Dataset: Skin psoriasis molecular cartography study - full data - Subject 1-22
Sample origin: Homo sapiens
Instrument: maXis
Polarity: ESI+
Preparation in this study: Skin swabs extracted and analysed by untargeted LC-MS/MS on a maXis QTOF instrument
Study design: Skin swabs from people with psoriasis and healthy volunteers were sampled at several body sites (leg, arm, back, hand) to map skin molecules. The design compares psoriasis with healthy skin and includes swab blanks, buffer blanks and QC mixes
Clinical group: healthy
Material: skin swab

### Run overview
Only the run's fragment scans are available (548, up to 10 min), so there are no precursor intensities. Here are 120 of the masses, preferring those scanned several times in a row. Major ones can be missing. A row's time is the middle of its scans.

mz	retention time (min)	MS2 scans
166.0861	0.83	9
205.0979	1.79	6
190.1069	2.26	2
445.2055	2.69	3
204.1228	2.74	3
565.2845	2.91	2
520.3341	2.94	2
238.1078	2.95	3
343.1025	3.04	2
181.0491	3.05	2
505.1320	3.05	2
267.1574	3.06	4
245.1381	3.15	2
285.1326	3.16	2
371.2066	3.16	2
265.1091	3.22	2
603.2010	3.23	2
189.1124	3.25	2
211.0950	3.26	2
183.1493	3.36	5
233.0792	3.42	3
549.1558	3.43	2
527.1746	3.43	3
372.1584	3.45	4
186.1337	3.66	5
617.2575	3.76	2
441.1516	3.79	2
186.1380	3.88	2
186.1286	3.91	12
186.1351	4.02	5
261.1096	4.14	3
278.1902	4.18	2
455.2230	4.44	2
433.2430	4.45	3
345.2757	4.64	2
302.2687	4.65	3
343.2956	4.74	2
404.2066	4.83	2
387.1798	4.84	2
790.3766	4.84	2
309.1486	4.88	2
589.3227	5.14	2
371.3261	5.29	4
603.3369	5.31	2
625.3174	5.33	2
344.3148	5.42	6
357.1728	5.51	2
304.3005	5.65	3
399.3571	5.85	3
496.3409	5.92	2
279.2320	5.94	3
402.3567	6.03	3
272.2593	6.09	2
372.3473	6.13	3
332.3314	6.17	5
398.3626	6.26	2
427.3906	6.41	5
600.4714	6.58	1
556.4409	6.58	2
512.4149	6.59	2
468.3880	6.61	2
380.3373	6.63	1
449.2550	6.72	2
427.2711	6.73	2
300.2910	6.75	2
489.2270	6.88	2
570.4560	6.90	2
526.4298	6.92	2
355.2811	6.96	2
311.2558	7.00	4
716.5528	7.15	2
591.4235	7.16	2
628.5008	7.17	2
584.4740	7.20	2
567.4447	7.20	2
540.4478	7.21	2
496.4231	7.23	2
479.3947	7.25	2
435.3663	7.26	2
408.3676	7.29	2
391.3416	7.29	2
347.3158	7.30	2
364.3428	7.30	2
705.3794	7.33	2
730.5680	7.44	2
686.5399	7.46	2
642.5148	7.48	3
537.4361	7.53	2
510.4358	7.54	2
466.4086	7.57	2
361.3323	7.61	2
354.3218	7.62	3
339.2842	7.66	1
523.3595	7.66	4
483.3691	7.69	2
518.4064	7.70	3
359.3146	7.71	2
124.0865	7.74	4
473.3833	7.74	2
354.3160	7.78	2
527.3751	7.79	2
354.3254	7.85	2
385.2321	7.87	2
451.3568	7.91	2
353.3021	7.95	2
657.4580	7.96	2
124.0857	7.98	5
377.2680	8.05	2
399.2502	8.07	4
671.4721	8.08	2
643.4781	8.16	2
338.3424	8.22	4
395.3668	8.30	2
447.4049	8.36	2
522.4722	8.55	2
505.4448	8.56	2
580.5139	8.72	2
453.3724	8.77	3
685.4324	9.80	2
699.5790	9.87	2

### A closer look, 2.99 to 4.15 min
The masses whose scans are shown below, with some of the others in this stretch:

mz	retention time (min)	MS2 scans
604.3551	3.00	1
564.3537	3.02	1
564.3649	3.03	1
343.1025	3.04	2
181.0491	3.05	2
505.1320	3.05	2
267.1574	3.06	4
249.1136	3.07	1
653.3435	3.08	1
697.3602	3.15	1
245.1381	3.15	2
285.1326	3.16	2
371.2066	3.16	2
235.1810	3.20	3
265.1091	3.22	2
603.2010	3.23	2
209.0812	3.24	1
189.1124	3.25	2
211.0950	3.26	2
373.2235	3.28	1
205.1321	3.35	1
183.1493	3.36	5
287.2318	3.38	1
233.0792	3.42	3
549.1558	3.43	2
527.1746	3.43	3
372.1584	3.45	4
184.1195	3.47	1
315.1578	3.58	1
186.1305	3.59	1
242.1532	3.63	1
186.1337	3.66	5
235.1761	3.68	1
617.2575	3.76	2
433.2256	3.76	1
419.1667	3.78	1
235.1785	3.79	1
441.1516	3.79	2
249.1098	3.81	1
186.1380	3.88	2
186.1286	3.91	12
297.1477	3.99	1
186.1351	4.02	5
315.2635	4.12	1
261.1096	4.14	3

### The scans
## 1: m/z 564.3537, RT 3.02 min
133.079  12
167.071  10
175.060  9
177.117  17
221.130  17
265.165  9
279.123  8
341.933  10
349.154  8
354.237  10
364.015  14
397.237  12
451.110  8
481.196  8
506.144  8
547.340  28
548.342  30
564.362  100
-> Ion formula probably C24H54NO13+. A better scan would help confirm this.

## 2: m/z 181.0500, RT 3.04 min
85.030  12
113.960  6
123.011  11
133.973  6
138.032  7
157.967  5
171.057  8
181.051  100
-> Ion formula probably C9H9O4+. A better scan would help confirm this.

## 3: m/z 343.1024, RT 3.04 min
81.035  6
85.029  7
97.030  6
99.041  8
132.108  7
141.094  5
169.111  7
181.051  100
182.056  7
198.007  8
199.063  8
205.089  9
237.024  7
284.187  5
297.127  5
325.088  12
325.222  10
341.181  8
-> C15H19O9+; most likely C15H18O9 as [M+H]+. No structure assigned. (p = 0.82).
Fragment ions: 237.024 = C7H9O9+ | 181.051 = C9H9O4+ | 85.029 = C4H5O2+

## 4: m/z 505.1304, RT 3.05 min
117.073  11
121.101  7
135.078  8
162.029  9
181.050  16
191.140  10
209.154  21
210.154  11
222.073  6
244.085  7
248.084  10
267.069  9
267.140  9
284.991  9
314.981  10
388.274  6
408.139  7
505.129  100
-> Ion formula probably C22H26NaO12+. (p = 0.79).
Fragment ions: 505.129 = C22H26NaO12+ precursor | 244.085 = C16H13NaO+• | 209.154 = C13H21O2+ | 191.140 = C11H20NaO+ | 181.050 = C9H9O4+ | 162.029 = C7H7NaO3+• | 135.078 = C7H12NaO+ | 121.101 = C9H13+
Possible structures for C22H26O12 [M+Na]+ (probability): 4-Hydroxy-2-methoxyphenol 1-O-(6-O-syringoyl)glucoside, COc1cc(O)ccc1OC1OC(COC(=O)c2cc(OC)c(O)c(OC)c2)C(O)C(O)C1O, p=26% | COc1cc(OC2OC(COC(=O)c3cc(OC)c(O)c(OC)c3)C(O)C(O)C2O)ccc1O, p=19% | COc1ccc(O)c(OC)c1C(=O)OCC1OC(OCc2cc(O)ccc2O)C(O)C(O)C1O, p=4% | not listed, p=51%

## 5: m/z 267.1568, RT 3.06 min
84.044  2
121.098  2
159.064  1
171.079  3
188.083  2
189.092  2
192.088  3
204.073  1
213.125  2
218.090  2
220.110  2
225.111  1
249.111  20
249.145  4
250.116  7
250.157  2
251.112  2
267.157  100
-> Ion formula probably C15H23O4+. A better scan would help confirm this.

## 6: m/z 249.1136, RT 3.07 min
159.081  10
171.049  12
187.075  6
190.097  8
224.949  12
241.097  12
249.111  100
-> The ion is C14H17O4+. A better scan would help confirm this.

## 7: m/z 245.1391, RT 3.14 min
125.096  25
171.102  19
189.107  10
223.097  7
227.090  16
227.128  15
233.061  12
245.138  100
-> Ion formula probably C12H21O5+. (p = 0.52).
Fragment ions: 245.138 = C12H21O5+ precursor | 227.128 = C12H19O4+ loss of H2O | 171.102 = C9H15O3+ loss of C3H6O2 | 125.096 = C8H13O+
Possible structures for C12H20O5 [M+H]+ (probability): CC(O)C(O)OC(=O)C1(C)CCC2(C)OC2C1, p=11% | not listed, p=89%

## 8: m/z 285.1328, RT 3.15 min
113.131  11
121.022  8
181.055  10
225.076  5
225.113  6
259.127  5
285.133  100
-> Ion formula probably C14H21O6+. May be an in-source fragment.

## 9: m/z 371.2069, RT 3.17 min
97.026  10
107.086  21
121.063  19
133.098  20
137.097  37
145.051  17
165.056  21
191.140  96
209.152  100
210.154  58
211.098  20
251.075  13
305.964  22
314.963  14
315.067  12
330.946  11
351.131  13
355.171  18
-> Ion formula probably C19H31O7+. Some main peaks are unassigned, so the spectrum may be mixed.

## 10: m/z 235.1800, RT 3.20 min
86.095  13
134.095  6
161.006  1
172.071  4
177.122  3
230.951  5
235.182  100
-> C14H23N2O+; most likely C14H22N2O as [M+H]+. No structure assigned. (p = 0.88).
Fragment ions: 235.182 = C14H23N2O+ precursor | 134.095 = C9H12N+ | 86.095 = C5H12N+

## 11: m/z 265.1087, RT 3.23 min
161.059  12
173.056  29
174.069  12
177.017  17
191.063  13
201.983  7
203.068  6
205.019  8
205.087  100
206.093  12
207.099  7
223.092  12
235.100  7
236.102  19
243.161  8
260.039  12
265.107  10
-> The ion is C14H17O5+. A better scan would help confirm this.

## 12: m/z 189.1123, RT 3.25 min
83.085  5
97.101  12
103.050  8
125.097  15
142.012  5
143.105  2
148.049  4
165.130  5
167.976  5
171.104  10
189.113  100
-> C9H17O4+; most likely C9H16O4 as [M+H]+. No structure assigned.

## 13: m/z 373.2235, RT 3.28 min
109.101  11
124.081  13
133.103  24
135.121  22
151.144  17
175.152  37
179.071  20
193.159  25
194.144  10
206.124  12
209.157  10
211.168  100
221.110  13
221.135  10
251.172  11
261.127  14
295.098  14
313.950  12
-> C19H33O7+; most likely C19H32O7 as [M+H]+. No structure assigned.

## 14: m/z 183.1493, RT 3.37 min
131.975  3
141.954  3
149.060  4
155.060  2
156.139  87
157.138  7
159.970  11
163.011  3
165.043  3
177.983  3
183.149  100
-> C10H19N2O+; most likely C10H18N2O as [M+H]+. No structure assigned. A better scan would help confirm this. (p = 0.91).
Fragment ions: 183.149 = C10H19N2O+ precursor | 156.139 = C9H18NO+ loss of HCN

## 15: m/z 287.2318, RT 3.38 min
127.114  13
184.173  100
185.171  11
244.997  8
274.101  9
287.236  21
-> Ion formula probably C15H31N2O3+. A better scan would help confirm this. Some main peaks are unassigned, so the spectrum may be mixed.

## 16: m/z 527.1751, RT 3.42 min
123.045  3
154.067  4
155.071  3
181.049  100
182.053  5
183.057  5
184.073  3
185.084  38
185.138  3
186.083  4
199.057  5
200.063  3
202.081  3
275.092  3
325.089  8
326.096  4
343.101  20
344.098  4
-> C24H31O13+; most likely C24H30O13 as [M+H]+. No structure assigned. A better scan would help confirm this. (p = 0.91).
Fragment ions: 343.101 = C15H19O9+ | 325.089 = C15H17O8+ | 181.049 = C9H9O4+
Possible structures for C24H30O13 [M+H]+ (probability): COc1cc(C(=O)OCC2OC(Oc3cc(OC)c(OC)c(OC)c3)C(O)C(O)C2O)cc(OC)c1O, p=11% | COc1cc(OC)c(OC2OC(COC(=O)c3cc(OC)c(O)c(OC)c3)C(O)C(O)C2O)c(OC)c1 (in silico), p=10% | not listed, p=79%

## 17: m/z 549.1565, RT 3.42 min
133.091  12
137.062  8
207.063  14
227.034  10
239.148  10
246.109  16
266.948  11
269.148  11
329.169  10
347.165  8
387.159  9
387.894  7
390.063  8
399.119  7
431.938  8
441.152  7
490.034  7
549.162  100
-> Elutes with scan 16, and the two masses fit one molecule, C24H30O13, as [M+H]+ there and [M+Na]+ here. So this ion is probably C24H30NaO13+.

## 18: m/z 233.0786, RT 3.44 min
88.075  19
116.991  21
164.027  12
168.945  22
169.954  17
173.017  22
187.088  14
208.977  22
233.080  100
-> The ion is C11H14NaO4+. A better scan would help confirm this. Some main peaks are unassigned, so the spectrum may be mixed.

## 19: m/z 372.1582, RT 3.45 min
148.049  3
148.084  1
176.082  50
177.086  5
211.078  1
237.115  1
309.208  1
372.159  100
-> Likely Trazodone, O=c1n(CCCN2CCN(c3cccc(Cl)c3)CC2)nc2ccccn12 (C19H22ClN5O, [M+H]+). A better scan would help confirm this. (p = 0.89).
Possible structures for C19H22ClN5O [M+H]+ (probability): Trazodone, O=c1n(CCCN2CCN(c3cccc(Cl)c3)CC2)nc2ccccn12, p=89% | not listed, p=11%

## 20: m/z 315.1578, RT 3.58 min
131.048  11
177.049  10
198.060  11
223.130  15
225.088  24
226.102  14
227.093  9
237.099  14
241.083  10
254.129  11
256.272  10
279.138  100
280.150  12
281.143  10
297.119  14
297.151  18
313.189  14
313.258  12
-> C19H23O4+; most likely C19H22O4 as [M+H]+. No structure assigned.

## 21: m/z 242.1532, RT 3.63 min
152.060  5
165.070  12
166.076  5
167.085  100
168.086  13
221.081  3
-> Ion formula probably C16H20NO+. A better scan would help confirm this. (p = 0.85).
Fragment ions: 167.085 = C13H11+ loss of C3H9NO | 165.070 = C13H9+

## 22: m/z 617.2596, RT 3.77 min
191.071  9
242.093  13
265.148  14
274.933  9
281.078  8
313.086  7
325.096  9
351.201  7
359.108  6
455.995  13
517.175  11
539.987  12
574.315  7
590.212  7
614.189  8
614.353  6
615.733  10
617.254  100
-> Ion formula probably C30H42NaO12+. A better scan would help confirm this.

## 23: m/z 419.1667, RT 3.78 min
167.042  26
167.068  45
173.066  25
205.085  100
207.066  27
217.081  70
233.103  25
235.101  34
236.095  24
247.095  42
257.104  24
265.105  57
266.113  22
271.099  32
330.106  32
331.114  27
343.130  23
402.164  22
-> The ion is C22H27O8+. A better scan would help confirm this. Some main peaks are unassigned, so the spectrum may be mixed.

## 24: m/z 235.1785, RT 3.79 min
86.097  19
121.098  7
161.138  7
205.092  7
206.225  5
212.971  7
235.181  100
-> The ion is C14H23N2O+. A better scan would help confirm this.

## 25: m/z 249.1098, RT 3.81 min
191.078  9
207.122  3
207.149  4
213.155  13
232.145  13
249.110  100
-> Ion formula probably C12H18NaO4+. A better scan would help confirm this.

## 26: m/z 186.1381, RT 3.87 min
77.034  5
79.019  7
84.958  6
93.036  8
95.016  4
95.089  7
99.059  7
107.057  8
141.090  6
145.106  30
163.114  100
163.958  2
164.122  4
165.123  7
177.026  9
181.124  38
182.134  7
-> No confident formula. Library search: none.

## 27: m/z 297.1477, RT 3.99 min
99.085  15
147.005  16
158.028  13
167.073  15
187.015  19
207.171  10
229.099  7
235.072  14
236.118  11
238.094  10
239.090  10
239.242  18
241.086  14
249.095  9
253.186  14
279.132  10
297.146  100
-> Ion formula probably C19H21O3+. A better scan would help confirm this.

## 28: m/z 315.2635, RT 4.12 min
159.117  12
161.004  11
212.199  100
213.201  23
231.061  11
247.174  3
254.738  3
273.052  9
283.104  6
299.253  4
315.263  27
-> Ion formula probably C17H35N2O3+. A better scan would help confirm this. (p = 0.79).
Fragment ions: 315.263 = C17H35N2O3+ precursor | 212.199 = C13H26NO+ | 159.117 = C12H15+

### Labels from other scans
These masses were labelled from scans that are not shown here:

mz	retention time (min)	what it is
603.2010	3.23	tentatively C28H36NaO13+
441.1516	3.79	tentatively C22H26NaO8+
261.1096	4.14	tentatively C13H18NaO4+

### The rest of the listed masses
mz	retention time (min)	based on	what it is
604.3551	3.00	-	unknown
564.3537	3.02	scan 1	tentatively C24H54NO13+
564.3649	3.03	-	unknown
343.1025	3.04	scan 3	probably C15H18O9 [M+H]+
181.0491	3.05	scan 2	tentatively C9H9O4+
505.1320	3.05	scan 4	tentatively C22H26NaO12+
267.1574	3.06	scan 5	tentatively C15H23O4+
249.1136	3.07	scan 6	probably C14H17O4+
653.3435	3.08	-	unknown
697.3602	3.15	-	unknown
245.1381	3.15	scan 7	tentatively C12H21O5+
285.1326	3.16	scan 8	tentatively C14H21O6+
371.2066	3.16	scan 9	tentatively C19H31O7+ (the spectrum may be mixed)
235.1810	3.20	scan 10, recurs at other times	probably C14H22N2O [M+H]+ (perhaps background, or a peak's tail)
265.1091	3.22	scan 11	probably C14H17O5+
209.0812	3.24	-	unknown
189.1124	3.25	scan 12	probably C9H16O4 [M+H]+
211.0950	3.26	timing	probably [M+Na]+ of the molecule that gives 189.1124 (C9H16O4)
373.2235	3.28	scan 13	probably C19H32O7 [M+H]+
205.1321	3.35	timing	probably [M+Na]+ of the molecule that gives 183.1493 (C10H18N2O)
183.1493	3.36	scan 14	probably C10H18N2O [M+H]+
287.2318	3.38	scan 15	tentatively C15H31N2O3+ (the spectrum may be mixed)
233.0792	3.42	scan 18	probably C11H14NaO4+ (the spectrum may be mixed)
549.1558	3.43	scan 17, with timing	probably [M+Na]+ of the molecule that gives 527.1746 (C24H30O13)
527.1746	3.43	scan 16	probably C24H30O13 [M+H]+
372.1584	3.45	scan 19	likely Trazodone, C19H22ClN5O [M+H]+
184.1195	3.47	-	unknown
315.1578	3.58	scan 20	probably C19H22O4 [M+H]+
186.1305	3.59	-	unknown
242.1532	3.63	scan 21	tentatively C16H20NO+
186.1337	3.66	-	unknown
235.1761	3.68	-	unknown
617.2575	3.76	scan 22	tentatively C30H42NaO12+
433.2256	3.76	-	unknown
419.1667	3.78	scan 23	probably C22H27O8+ (the spectrum may be mixed)
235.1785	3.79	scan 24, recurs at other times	probably C14H23N2O+ (perhaps background, or a peak's tail)
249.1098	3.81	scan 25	tentatively C12H18NaO4+
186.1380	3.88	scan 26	unknown
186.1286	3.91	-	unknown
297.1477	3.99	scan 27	tentatively C19H21O3+
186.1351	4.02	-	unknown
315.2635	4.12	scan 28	tentatively C17H35N2O3+

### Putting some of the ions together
- At 3.25 min, 2 masses probably come from one molecule, C9H16O4: 189.1124 [M+H]+ and 211.0950 [M+Na]+.
- At 3.36 min, 2 masses probably come from one molecule, C10H18N2O: 183.1493 [M+H]+ and 205.1321 [M+Na]+.
- At 3.43 min, 2 masses probably come from one molecule, C24H30O13: 527.1746 [M+H]+ and 549.1558 [M+Na]+.